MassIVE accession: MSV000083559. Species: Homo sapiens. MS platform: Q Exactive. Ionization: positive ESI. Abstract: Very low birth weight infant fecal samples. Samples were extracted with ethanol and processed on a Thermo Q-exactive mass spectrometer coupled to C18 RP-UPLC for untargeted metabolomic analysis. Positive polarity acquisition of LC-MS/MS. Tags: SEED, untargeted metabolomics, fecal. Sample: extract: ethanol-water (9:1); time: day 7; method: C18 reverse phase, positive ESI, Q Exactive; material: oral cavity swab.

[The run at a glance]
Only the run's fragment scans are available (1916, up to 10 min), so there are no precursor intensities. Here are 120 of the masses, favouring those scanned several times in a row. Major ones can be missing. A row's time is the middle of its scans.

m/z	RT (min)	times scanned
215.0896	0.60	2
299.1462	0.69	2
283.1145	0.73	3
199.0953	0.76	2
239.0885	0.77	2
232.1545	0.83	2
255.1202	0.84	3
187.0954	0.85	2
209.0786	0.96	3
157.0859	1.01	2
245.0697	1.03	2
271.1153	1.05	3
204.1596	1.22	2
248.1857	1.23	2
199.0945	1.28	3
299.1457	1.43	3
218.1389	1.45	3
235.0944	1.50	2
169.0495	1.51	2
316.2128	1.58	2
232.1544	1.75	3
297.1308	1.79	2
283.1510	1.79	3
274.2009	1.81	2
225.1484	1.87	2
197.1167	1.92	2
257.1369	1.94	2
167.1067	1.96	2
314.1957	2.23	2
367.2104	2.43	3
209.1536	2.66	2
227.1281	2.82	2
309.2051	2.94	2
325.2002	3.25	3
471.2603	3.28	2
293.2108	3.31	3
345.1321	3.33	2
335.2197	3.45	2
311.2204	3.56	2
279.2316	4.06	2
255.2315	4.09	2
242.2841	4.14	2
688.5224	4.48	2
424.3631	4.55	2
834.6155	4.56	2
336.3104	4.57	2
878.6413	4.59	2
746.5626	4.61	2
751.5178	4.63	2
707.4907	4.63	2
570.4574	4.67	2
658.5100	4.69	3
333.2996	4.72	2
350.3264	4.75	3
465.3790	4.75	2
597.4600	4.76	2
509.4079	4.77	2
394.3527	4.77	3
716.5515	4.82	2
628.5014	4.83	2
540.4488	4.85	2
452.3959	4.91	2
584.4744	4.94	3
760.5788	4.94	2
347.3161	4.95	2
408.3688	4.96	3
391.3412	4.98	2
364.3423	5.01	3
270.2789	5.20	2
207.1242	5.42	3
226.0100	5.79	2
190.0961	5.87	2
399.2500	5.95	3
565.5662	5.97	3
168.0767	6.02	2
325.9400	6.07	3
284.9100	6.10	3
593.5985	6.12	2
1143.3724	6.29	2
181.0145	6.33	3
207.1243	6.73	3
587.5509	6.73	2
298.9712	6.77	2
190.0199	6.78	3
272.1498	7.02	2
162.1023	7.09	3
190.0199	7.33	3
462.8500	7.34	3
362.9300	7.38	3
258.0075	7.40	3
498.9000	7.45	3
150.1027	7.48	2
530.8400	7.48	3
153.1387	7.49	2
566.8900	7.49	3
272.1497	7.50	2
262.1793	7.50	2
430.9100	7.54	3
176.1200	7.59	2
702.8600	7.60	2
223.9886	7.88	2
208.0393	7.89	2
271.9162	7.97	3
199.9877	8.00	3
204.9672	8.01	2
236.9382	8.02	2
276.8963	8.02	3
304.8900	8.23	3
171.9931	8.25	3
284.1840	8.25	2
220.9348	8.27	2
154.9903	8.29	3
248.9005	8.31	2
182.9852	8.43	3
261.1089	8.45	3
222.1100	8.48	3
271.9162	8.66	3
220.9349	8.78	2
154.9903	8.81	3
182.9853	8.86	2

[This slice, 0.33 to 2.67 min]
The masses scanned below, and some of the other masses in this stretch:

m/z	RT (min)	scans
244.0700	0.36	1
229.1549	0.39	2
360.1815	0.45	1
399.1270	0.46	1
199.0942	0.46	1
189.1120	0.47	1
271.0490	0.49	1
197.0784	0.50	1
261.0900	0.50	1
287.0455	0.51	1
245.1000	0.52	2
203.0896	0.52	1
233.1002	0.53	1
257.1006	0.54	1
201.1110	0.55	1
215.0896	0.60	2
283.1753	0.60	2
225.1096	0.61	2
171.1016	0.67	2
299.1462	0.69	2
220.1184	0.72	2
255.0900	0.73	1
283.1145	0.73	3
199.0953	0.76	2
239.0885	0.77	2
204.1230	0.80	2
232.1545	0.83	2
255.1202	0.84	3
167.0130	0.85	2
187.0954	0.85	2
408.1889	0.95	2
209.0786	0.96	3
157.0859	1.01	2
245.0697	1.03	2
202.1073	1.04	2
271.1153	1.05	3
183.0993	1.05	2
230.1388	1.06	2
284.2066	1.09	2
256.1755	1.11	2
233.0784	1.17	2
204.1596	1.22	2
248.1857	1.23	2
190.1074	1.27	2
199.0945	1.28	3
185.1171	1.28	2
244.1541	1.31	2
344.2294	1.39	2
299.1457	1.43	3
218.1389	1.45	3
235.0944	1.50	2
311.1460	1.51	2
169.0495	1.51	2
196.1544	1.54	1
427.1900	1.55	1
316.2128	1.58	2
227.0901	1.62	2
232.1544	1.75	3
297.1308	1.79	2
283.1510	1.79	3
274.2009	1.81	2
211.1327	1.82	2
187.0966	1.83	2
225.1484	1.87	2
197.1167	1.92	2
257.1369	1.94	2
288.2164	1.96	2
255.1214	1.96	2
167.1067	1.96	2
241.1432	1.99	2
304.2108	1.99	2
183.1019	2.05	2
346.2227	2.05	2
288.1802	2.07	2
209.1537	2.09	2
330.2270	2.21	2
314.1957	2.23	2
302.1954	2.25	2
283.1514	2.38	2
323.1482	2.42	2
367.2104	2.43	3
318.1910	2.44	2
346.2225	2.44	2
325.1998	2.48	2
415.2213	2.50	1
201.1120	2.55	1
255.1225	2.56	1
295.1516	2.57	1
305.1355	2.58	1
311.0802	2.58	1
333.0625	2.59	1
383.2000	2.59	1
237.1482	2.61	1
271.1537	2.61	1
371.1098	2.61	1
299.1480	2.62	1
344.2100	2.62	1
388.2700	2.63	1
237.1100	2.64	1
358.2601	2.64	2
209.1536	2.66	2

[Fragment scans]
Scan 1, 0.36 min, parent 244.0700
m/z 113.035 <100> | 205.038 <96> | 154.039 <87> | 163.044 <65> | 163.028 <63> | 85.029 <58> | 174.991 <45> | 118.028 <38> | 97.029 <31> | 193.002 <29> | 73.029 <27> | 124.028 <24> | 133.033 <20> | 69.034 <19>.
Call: By mass alone: 85.029 C4H5O2+, 73.029 C3H5O2+.

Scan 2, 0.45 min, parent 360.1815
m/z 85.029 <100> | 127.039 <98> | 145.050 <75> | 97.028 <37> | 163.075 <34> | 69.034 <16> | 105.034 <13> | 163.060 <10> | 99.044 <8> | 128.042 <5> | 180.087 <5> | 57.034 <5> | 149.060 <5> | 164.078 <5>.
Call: Tentatively Di(propylene glycol) dibenzoate, CC(COCC(C)OC(=O)c1ccccc1)OC(=O)c1ccccc1 or a related isomer (C20H22O5, [M+NH4]+). This scan alone may not settle the call. Confidence 0.58.
Annotated peaks:
57.034 C3H5O+
69.034 C4H5O+
85.029 C4H5O2+
97.028 C5H5O2+
99.044 C5H7O2+
105.034 C7H5O+
127.039 C6H7O3+
145.050 C6H9O4+
149.060 C9H9O2+
163.060 C6H11O5+
163.075 C10H11O2+
180.087 C6H14NO5+
Structure candidates for C20H22O5 [M+NH4]+, most likely first:
Di(propylene glycol) dibenzoate, CC(COCC(C)OC(=O)c1ccccc1)OC(=O)c1ccccc1 (0.26)
2-(2-benzoyloxypropoxy)propyl benzoate, CC(COC(=O)c1ccccc1)OCC(C)OC(=O)c1ccccc1 (0.13)
2-(1-benzoyloxypropan-2-yloxy)propyl benzoate, CC(COC(=O)c1ccccc1)OC(C)COC(=O)c1ccccc1 (0.07)
3-(3-benzoyloxypropoxy)propyl benzoate, O=C(OCCCOCCCOC(=O)c1ccccc1)c1ccccc1 (0.04)
not listed (0.50)

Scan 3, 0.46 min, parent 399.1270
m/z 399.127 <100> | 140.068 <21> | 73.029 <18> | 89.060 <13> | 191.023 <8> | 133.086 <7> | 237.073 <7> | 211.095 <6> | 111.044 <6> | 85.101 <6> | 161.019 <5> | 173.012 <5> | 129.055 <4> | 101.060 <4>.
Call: Ion formula probably C16H24NaO10+. Confidence 0.51.
Annotated peaks:
73.029 C3H5O2+
85.101 C6H13+
89.060 C4H9O2+
101.060 C5H9O2+
111.044 C6H7O2+
129.055 C6H9O3+
133.086 C6H13O3+
211.095 C9H16NaO4+
237.073 C10H14NaO5+
399.127 C16H24NaO10+ (precursor)

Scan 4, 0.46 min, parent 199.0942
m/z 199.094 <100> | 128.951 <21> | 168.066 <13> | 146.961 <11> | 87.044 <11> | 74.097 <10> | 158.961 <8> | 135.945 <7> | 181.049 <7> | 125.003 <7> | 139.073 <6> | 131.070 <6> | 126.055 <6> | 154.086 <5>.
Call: Mass differences fit C2H4O2 to 139.073. By mass alone: 87.044 C4H7O2+.

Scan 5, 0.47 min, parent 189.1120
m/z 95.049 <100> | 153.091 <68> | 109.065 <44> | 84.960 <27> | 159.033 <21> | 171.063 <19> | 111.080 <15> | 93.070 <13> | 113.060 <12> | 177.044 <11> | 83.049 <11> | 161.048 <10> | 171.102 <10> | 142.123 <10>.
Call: Ion C9H17O4+, likely [M+H]+ of C9H16O4; structure open. Confidence 0.80.
Annotated peaks:
83.049 C5H7O+
93.070 C7H9+
95.049 C6H7O+
109.065 C7H9O+
111.080 C7H11O+ (C2H6O3 lost)
113.060 C6H9O2+ (C3H8O2 lost)
153.091 C9H13O2+ (2 H2O lost)
171.102 C9H15O3+ (H2O lost)

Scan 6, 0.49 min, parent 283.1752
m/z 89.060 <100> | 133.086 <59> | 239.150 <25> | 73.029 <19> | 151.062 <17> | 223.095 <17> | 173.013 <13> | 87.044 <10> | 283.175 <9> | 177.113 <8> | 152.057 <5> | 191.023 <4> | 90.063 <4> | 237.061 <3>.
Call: Likely Hexaethylene glycol, OCCOCCOCCOCCOCCOCCO or a close isomer (C12H26O7, [M+H]+). Confidence 0.83.
Annotated peaks:
73.029 C3H5O2+
87.044 C4H7O2+
89.060 C4H9O2+
133.086 C6H13O3+
177.113 C8H17O4+
239.150 C10H23O6+ (C2H4O lost)
283.175 C12H27O7+ (precursor)
Structure candidates for C12H26O7 [M+H]+, most likely first:
Hexaethylene glycol, OCCOCCOCCOCCOCCOCCO (0.43)
not listed (0.57)

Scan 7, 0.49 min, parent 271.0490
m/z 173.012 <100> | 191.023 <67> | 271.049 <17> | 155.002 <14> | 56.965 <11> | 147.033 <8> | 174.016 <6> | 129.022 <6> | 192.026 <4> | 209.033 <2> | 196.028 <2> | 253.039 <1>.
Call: Likely metal adduct ion. Confidence 0.67.

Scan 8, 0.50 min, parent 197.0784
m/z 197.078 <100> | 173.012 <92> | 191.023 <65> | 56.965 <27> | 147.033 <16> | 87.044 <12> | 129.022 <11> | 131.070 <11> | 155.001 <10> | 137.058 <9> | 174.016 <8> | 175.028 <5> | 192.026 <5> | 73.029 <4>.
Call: Ion formula probably C8H14NaO4+. This scan alone may not settle the call. Much of the strong signal is not assigned to this ion.

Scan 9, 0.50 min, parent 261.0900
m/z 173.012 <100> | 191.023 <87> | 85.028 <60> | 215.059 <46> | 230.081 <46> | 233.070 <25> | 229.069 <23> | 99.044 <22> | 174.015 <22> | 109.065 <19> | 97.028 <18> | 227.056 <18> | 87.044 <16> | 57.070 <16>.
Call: By mass alone: 87.044 C4H7O2+, 85.028 C4H5O2+, 57.070 C4H9+.

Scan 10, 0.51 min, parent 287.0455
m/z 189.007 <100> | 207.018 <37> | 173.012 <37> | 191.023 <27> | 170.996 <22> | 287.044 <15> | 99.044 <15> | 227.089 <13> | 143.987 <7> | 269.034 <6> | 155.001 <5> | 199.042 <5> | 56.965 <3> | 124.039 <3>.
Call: Candidate ion formulas, none certain: C9H11N4O5S+ 0.09.

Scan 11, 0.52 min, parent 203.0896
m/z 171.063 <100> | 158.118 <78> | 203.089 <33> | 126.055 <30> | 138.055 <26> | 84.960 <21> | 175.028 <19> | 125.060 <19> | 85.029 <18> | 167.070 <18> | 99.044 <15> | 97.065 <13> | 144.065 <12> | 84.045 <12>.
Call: Mass differences fit CH4O to 171.063. By mass alone: 144.065 C6H10NO3+, 85.029 C4H5O2+, 84.045 C4H6NO+.

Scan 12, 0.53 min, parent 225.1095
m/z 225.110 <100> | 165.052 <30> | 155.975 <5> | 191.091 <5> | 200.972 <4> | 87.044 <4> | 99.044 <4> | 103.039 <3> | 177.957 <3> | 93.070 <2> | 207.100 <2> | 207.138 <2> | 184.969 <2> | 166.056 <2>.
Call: Ion C10H18NaO4+, likely [M+Na]+ of C10H18O4; structure open. Confidence 0.81.
Annotated peaks:
87.044 C4H7O2+
93.070 C7H9+
99.044 C5H7O2+
103.039 C4H7O3+
165.052 C7H10NaO3+ (C3H8O lost)
207.100 C10H16NaO3+ (H2O lost)
225.110 C10H18NaO4+ (precursor)

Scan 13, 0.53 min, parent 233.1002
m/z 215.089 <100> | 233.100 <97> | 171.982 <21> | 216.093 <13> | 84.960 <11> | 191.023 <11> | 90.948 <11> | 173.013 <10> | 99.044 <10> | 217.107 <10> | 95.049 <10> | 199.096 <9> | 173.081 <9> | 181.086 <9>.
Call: Ion C8H18NaO6+, likely [M+Na]+ of C8H18O6; structure open. This scan alone may not settle the call. Confidence 0.88.
Annotated peaks:
95.049 C6H7O+
99.044 C5H7O2+
173.081 C8H13O4+
215.089 C8H16NaO5+ (H2O lost)
233.100 C8H18NaO6+ (precursor)

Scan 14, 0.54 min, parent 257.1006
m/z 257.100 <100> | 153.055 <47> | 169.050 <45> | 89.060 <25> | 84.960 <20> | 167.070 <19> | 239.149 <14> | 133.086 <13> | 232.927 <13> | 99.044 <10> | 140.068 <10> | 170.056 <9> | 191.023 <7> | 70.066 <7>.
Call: By mass alone: 89.060 C4H9O2+, 70.066 C4H8N+. Possible markers: 89.060 (polyethylene glycol unit), 70.066 (proline immonium).

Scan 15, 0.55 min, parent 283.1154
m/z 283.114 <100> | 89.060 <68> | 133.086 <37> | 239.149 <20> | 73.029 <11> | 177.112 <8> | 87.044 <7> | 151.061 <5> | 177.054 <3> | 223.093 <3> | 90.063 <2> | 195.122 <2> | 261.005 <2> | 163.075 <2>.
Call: Ion formula probably C12H20NaO6+. Confidence 0.52.
Annotated peaks:
73.029 C3H5O2+
87.044 C4H7O2+
89.060 C4H9O2+
133.086 C6H13O3+
151.061 C5H11O5+
177.054 C10H9O3+
177.112 C8H17O4+
223.093 C10H16NaO4+ (C2H4O2 lost)
283.114 C12H20NaO6+ (precursor)

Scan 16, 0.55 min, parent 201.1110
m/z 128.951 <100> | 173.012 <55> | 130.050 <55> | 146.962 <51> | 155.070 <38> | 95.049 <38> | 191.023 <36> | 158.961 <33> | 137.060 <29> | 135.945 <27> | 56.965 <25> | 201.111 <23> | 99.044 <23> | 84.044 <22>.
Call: Ion formula probably C10H17O4+. Another ion of the same compound would help confirm this. Much of the strong signal is not assigned to this ion.

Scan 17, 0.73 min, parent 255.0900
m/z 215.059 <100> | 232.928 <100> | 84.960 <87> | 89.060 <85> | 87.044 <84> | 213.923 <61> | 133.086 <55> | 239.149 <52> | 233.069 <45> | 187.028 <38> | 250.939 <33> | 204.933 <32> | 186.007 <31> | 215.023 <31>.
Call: Mass differences fit C5H8 to 187.028. By mass alone: 89.060 C4H9O2+, 87.044 C4H7O2+. Possible markers: 89.060 (polyethylene glycol unit).

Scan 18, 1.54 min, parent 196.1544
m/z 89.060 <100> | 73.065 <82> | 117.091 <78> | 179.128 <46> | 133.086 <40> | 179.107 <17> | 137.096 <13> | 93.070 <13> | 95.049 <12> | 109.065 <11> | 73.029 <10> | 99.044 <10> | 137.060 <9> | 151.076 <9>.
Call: [M+NH4]+ of C8H18O4, probably 2-[2-(2-Ethoxyethoxy)ethoxy]ethanol, CCOCCOCCOCCO. Confidence 0.81.
Annotated peaks:
73.029 C3H5O2+
73.065 C4H9O+
89.060 C4H9O2+
93.070 C7H9+
95.049 C6H7O+
99.044 C5H7O2+
117.091 C6H13O2+
133.086 C6H13O3+
179.128 C8H19O4+ (NH3 lost)
Structure candidates for C8H18O4 [M+NH4]+, most likely first:
2-[2-(2-Ethoxyethoxy)ethoxy]ethanol, CCOCCOCCOCCO (0.81)
not listed (0.19)

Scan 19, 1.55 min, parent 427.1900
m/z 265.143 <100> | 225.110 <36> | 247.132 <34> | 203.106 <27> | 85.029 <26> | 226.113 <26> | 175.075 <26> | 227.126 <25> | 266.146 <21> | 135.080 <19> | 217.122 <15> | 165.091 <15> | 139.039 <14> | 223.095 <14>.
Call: By mass alone: 85.029 C4H5O2+. Candidate ion formulas, none certain: C23H28ClN4O2+ 0.11.

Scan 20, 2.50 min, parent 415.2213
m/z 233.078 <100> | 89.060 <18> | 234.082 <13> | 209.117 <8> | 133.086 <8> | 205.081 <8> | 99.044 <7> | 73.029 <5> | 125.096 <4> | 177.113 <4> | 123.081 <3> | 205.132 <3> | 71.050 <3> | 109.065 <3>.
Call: By mass alone: 89.060 C4H9O2+, 73.029 C3H5O2+. Possible markers: 89.060 (polyethylene glycol unit).

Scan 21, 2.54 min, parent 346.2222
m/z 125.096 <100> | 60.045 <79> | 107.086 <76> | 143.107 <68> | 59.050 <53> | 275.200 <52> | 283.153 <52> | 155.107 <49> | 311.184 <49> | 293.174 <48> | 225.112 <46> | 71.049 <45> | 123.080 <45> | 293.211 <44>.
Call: Ion formula C17H32NO6+; adduct and structure open. This scan alone may not settle the call. Confidence 0.95.
Annotated peaks:
59.050 C3H7O+
71.049 C4H7O+
107.086 C8H11+
123.080 C8H11O+
125.096 C8H13O+
143.107 C8H15O2+
155.107 C9H15O2+
283.153 C15H23O5+
293.174 C17H25O4+ (2 H2O + NH3 lost)
311.184 C17H27O5+ (H2O + NH3 lost)

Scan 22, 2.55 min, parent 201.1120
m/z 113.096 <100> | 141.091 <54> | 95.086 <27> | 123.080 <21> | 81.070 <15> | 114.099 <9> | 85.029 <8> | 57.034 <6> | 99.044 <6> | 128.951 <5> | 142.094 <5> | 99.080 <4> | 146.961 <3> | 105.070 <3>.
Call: Ion C10H17O4+, likely [M+H]+ of C10H16O4; structure open. Confidence 0.87.
Annotated peaks:
57.034 C3H5O+
81.070 C6H9+
85.029 C4H5O2+
95.086 C7H11+
99.044 C5H7O2+
113.096 C7H13O+ (C3H4O3 lost)
123.080 C8H11O+ (C2H6O3 lost)
141.091 C8H13O2+ (C2H4O2 lost)

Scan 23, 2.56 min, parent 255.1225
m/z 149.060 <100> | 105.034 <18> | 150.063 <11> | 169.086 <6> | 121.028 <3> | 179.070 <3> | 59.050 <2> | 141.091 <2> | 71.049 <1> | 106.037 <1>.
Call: [M+H]+ of C13H18O5, probably 2-[2-(2-hydroxyethoxy)ethoxy]ethyl benzoate, O=C(OCCOCCOCCO)c1ccccc1. Confidence 0.79.
Annotated peaks:
105.034 C7H5O+ benzoyl
149.060 C9H9O2+
169.086 C9H13O3+ (C4H6O2 lost)
Structure candidates for C13H18O5 [M+H]+, most likely first:
2-[2-(2-hydroxyethoxy)ethoxy]ethyl benzoate, O=C(OCCOCCOCCO)c1ccccc1 (0.79)
not listed (0.21)

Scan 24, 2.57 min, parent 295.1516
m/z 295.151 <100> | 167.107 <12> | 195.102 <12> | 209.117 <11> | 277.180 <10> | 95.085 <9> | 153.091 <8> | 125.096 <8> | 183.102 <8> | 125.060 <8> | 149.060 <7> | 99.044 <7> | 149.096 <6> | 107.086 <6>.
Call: By mass alone: 107.086 C8H11+, 95.085 C7H11+. Candidate ion formulas, none certain: C14H24NaO5+ 0.11.

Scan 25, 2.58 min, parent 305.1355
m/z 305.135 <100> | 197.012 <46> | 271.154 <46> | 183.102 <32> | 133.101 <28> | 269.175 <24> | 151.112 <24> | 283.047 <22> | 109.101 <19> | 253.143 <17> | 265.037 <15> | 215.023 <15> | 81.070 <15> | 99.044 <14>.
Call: Ion C15H22NaO5+, likely [M+Na]+ of C15H22O5; structure open. This scan alone may not settle the call. Confidence 0.83.
Annotated peaks:
81.070 C6H9+
99.044 C5H7O2+
109.101 C8H13+
133.101 C10H13+
151.112 C10H15O+
183.102 C10H15O3+
253.143 C14H21O4+ (CHNaO lost)
305.135 C15H22NaO5+ (precursor)

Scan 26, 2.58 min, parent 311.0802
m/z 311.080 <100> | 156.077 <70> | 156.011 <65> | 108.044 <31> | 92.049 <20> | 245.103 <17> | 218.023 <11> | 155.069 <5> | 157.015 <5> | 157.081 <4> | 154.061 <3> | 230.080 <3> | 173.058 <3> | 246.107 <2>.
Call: Neutral formula C12H14N4O4S ([M+H]+); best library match Sulfadimethoxine, SMILES COc1cc(NS(=O)(=O)c2ccc(N)cc2)nc(OC)n1. The spectrum does not separate it from Sulfadoxine (COc1ncnc(NS(=O)(=O)c2ccc(N)cc2)c1OC).
Annotated peaks:
92.049 C6H6N+
108.044 C6H6NO+
154.061 C6H8N3O2+
156.011 C6H6NO2S+
156.077 C6H10N3O2+
218.023 C6H8N3O4S+ (C6H7N lost)
245.103 C12H13N4O2+ (H2O2S lost)
311.080 C12H15N4O4S+ (precursor)

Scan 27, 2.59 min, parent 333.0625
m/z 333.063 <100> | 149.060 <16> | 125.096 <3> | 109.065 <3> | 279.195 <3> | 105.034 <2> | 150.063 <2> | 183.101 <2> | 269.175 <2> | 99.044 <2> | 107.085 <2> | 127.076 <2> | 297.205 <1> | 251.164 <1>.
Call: Comes out with scan 26, and together they fit one molecule, C12H14N4O4S, as [M+H]+ there and [M+Na]+ here. Tentatively Sulfadimethoxine, COc1cc(NS(=O)(=O)c2ccc(N)cc2)nc(OC)n1 or a related isomer (C12H14N4O4S, [M+Na]+). Another ion of the same compound would help confirm this. Confidence 0.67.
Annotated peaks:
99.044 C5H7O2+
105.034 C7H5O+
107.085 C8H11+
109.065 C7H9O+
125.096 C8H13O+
127.076 C7H11O2+
149.060 C9H9O2+
333.063 C12H14N4NaO4S+ (precursor)

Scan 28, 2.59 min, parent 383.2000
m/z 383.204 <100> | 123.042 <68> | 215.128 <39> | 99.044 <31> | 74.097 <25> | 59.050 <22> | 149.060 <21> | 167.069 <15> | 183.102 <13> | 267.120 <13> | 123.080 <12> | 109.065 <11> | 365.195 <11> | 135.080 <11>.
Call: By mass alone: 74.097 C4H12N+, 59.050 C3H7O+.

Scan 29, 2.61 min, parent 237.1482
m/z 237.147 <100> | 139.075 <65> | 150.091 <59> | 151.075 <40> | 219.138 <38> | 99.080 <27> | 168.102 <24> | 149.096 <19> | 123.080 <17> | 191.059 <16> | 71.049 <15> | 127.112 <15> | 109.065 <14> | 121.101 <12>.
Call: Ion C14H21O3+, likely [M+H]+ of C14H20O3; structure open. Confidence 0.85.
Annotated peaks:
71.049 C4H7O+
99.080 C6H11O+
109.065 C7H9O+
121.101 C9H13+
123.080 C8H11O+
127.112 C8H15O+
139.075 C8H11O2+ (C6H10O lost)
149.096 C10H13O+ (C4H8O2 lost)
151.075 C9H11O2+ (C5H10O lost)
219.138 C14H19O2+ (H2O lost)
237.147 C14H21O3+ (precursor)

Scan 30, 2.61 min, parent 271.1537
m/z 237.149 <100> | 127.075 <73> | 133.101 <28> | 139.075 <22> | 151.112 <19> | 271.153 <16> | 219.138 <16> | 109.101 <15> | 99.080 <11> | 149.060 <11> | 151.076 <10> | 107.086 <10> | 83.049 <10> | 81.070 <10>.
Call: Ion formula probably C14H23O5+. Another ion of the same compound would help confirm this. Confidence 0.89.
Annotated peaks:
81.070 C6H9+
83.049 C5H7O+
99.080 C6H11O+
107.086 C8H11+
109.101 C8H13+
127.075 C7H11O2+
133.101 C10H13+
139.075 C8H11O2+
149.060 C9H9O2+
151.076 C9H11O2+
151.112 C10H15O+
271.153 C14H23O5+ (precursor)

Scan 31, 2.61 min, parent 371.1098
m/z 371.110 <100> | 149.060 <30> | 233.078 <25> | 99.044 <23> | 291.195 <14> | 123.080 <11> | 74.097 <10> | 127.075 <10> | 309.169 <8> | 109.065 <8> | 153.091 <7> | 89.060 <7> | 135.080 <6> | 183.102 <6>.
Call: Ion C18H20NaO7+, likely [M+Na]+ of C18H20O7; structure open. Confidence 0.81.
Annotated peaks:
89.060 C4H9O2+
99.044 C5H7O2+
109.065 C7H9O+
123.080 C8H11O+
127.075 C7H11O2+
135.080 C9H11O+
149.060 C9H9O2+
153.091 C9H13O2+
183.102 C10H15O3+
233.078 C11H14NaO4+
371.110 C18H20NaO7+ (precursor)

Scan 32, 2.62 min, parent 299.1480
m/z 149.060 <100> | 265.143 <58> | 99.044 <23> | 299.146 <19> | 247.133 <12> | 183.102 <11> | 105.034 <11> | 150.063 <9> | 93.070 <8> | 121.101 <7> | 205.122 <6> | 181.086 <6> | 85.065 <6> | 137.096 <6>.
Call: Ion C15H23O6+, likely [M+H]+ of C15H22O6; structure open. Confidence 0.88.
Annotated peaks:
85.065 C5H9O+
93.070 C7H9+
99.044 C5H7O2+
105.034 C7H5O+
121.101 C9H13+
137.096 C9H13O+
149.060 C9H9O2+
181.086 C10H13O3+
183.102 C10H15O3+
205.122 C13H17O2+ (C2H6O4 lost)
299.146 C15H23O6+ (precursor)
Structure candidates for C15H22O6 [M+H]+, most likely first:
2-[2-[2-(2-hydroxyethoxy)ethoxy]ethoxy]ethyl benzoate, O=C(OCCOCCOCCOCCO)c1ccccc1 (0.49)
O=C(c1ccccc1)C(O)COCCOCCOCCO (0.04)
not listed (0.47)

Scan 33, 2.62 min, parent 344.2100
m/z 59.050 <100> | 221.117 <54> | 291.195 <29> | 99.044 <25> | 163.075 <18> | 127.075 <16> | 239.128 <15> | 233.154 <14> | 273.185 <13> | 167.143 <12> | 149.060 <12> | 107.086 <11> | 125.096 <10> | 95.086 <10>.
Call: By mass alone: 107.086 C8H11+, 95.086 C7H11+, 59.050 C3H7O+.

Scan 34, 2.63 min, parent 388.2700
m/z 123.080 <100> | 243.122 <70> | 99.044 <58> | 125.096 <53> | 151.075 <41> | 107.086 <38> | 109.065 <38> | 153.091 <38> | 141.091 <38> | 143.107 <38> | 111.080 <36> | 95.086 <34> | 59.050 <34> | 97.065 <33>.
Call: Ion formula probably C20H38NO6+. Another ion of the same compound would help confirm this. Confidence 0.59.
Annotated peaks:
59.050 C3H7O+
95.086 C7H11+
97.065 C6H9O+
99.044 C5H7O2+
107.086 C8H11+
109.065 C7H9O+
111.080 C7H11O+
123.080 C8H11O+
125.096 C8H13O+
141.091 C8H13O2+
143.107 C8H15O2+
151.075 C9H11O2+
153.091 C9H13O2+
243.122 C12H19O5+

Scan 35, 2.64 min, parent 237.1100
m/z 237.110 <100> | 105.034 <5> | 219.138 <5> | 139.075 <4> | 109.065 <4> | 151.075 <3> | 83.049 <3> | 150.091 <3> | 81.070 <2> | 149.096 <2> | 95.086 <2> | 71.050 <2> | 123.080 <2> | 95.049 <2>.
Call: Ion formula probably C11H18NaO4+. Another ion of the same compound would help confirm this. Confidence 0.78.
Annotated peaks:
71.050 C4H7O+
81.070 C6H9+
83.049 C5H7O+
95.049 C6H7O+
95.086 C7H11+
105.034 C7H5O+
109.065 C7H9O+
123.080 C8H11O+
139.075 C8H11O2+ (C3H7NaO2 lost)
149.096 C10H13O+
151.075 C9H11O2+
237.110 C11H18NaO4+ (precursor)

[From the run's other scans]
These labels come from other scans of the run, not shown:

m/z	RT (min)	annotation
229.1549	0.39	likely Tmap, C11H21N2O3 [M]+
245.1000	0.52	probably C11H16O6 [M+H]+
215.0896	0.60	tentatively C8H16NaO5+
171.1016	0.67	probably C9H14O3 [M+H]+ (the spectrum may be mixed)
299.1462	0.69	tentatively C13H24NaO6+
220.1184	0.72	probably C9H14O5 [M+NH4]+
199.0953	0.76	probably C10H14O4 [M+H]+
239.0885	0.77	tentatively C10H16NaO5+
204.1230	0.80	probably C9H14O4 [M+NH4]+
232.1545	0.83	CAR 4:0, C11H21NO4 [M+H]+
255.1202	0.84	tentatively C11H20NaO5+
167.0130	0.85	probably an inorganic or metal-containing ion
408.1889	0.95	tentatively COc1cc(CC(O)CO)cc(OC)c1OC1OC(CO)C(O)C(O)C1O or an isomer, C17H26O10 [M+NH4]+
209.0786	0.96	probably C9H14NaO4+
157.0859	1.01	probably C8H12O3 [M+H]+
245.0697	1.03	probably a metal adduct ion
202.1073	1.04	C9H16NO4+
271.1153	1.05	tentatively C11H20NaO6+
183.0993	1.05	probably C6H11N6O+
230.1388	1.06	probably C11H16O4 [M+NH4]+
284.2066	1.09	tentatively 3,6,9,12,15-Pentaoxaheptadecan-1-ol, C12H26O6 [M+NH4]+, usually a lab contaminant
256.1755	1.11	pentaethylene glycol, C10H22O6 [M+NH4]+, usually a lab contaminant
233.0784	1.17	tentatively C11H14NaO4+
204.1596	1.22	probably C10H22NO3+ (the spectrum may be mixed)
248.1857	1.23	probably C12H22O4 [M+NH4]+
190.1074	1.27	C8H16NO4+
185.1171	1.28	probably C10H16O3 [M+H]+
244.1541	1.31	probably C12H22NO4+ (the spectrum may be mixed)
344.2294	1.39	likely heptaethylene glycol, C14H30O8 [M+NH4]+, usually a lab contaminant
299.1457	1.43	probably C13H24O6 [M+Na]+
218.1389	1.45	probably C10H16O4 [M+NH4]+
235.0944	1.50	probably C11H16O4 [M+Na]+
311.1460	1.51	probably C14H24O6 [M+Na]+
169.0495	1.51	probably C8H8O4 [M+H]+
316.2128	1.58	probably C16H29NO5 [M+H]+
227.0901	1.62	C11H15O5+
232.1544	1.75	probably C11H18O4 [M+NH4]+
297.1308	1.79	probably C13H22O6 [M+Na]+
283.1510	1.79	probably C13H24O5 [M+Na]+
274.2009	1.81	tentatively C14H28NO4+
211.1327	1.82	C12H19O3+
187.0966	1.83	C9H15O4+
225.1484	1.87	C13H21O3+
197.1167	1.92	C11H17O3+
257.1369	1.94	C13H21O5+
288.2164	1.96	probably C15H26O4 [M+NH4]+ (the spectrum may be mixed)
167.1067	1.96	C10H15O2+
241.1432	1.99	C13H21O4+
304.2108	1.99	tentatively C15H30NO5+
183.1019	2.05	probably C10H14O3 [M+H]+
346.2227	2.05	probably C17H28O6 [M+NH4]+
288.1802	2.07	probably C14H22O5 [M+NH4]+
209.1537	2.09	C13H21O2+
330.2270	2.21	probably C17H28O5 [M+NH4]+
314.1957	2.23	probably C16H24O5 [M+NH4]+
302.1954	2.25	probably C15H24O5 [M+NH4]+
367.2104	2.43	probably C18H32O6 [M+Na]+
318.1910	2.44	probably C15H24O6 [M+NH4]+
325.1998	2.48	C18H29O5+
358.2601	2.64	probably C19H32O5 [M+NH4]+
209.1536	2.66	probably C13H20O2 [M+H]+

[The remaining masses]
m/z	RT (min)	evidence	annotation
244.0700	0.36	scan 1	unlabelled
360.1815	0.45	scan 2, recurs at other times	tentatively Di(propylene glycol) dibenzoate or an isomer, C20H22O5 [M+NH4]+, usually a lab contaminant (perhaps background, or a peak's tail)
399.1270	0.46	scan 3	tentatively C16H24NaO10+
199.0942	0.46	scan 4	unlabelled
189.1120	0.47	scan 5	probably C9H16O4 [M+H]+
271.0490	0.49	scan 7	probably a metal adduct ion
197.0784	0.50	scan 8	tentatively C8H14NaO4+ (the spectrum may be mixed)
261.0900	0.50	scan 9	unlabelled
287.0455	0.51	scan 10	unlabelled
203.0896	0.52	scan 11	unlabelled
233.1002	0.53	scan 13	probably C8H18O6 [M+Na]+
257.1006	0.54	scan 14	unlabelled
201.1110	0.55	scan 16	tentatively C10H17O4+ (the spectrum may be mixed)
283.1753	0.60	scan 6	likely Hexaethylene glycol or an isomer, C12H26O7 [M+H]+, usually a lab contaminant
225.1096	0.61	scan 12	probably C10H18O4 [M+Na]+
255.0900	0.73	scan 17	unlabelled
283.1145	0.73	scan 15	tentatively C12H20NaO6+
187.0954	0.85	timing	probably [M+H]+ of the molecule that gives 204.1230 (C9H14O4)
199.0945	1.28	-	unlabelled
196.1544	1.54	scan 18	likely 2-[2-(2-Ethoxyethoxy)ethoxy]ethanol, C8H18O4 [M+NH4]+, usually a lab contaminant
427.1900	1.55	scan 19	unlabelled
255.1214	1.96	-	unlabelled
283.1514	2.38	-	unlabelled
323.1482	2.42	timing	probably [M+Na]+ of the molecule that gives 318.1910 (C15H24O6)
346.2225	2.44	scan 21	probably C17H32NO6+
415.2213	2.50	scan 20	unlabelled
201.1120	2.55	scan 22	probably C10H16O4 [M+H]+
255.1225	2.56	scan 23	likely 2-[2-(2-hydroxyethoxy)ethoxy]ethyl benzoate, C13H18O5 [M+H]+, usually a lab contaminant
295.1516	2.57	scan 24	unlabelled
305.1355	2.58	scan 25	probably C15H22O5 [M+Na]+
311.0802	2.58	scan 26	putatively Sulfadimethoxine or an isomer, C12H14N4O4S [M+H]+, often an added standard
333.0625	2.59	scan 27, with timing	probably [M+Na]+ of the molecule that gives 311.0802 (putatively Sulfadimethoxine or an isomer), often an added standard
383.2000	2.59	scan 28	unlabelled
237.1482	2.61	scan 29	probably C14H20O3 [M+H]+
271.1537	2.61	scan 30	tentatively C14H23O5+
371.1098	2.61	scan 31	probably C18H20O7 [M+Na]+
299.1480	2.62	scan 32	probably C15H22O6 [M+H]+
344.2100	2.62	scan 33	unlabelled
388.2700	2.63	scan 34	tentatively C20H38NO6+
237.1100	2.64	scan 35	tentatively C11H18NaO4+

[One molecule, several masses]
- At 0.80 min, 2 masses probably come from one molecule, C9H14O4: 204.1230 [M+NH4]+ and 187.0954 [M+H]+.
- At 2.44 min, 2 masses probably come from one molecule, C15H24O6: 318.1910 [M+NH4]+ and 323.1482 [M+Na]+.
- At 2.58 min, 2 masses probably come from one molecule, putatively Sulfadimethoxine or an isomer (C12H14N4O4S), often an added standard: 311.0802 [M+H]+ and 333.0625 [M+Na]+.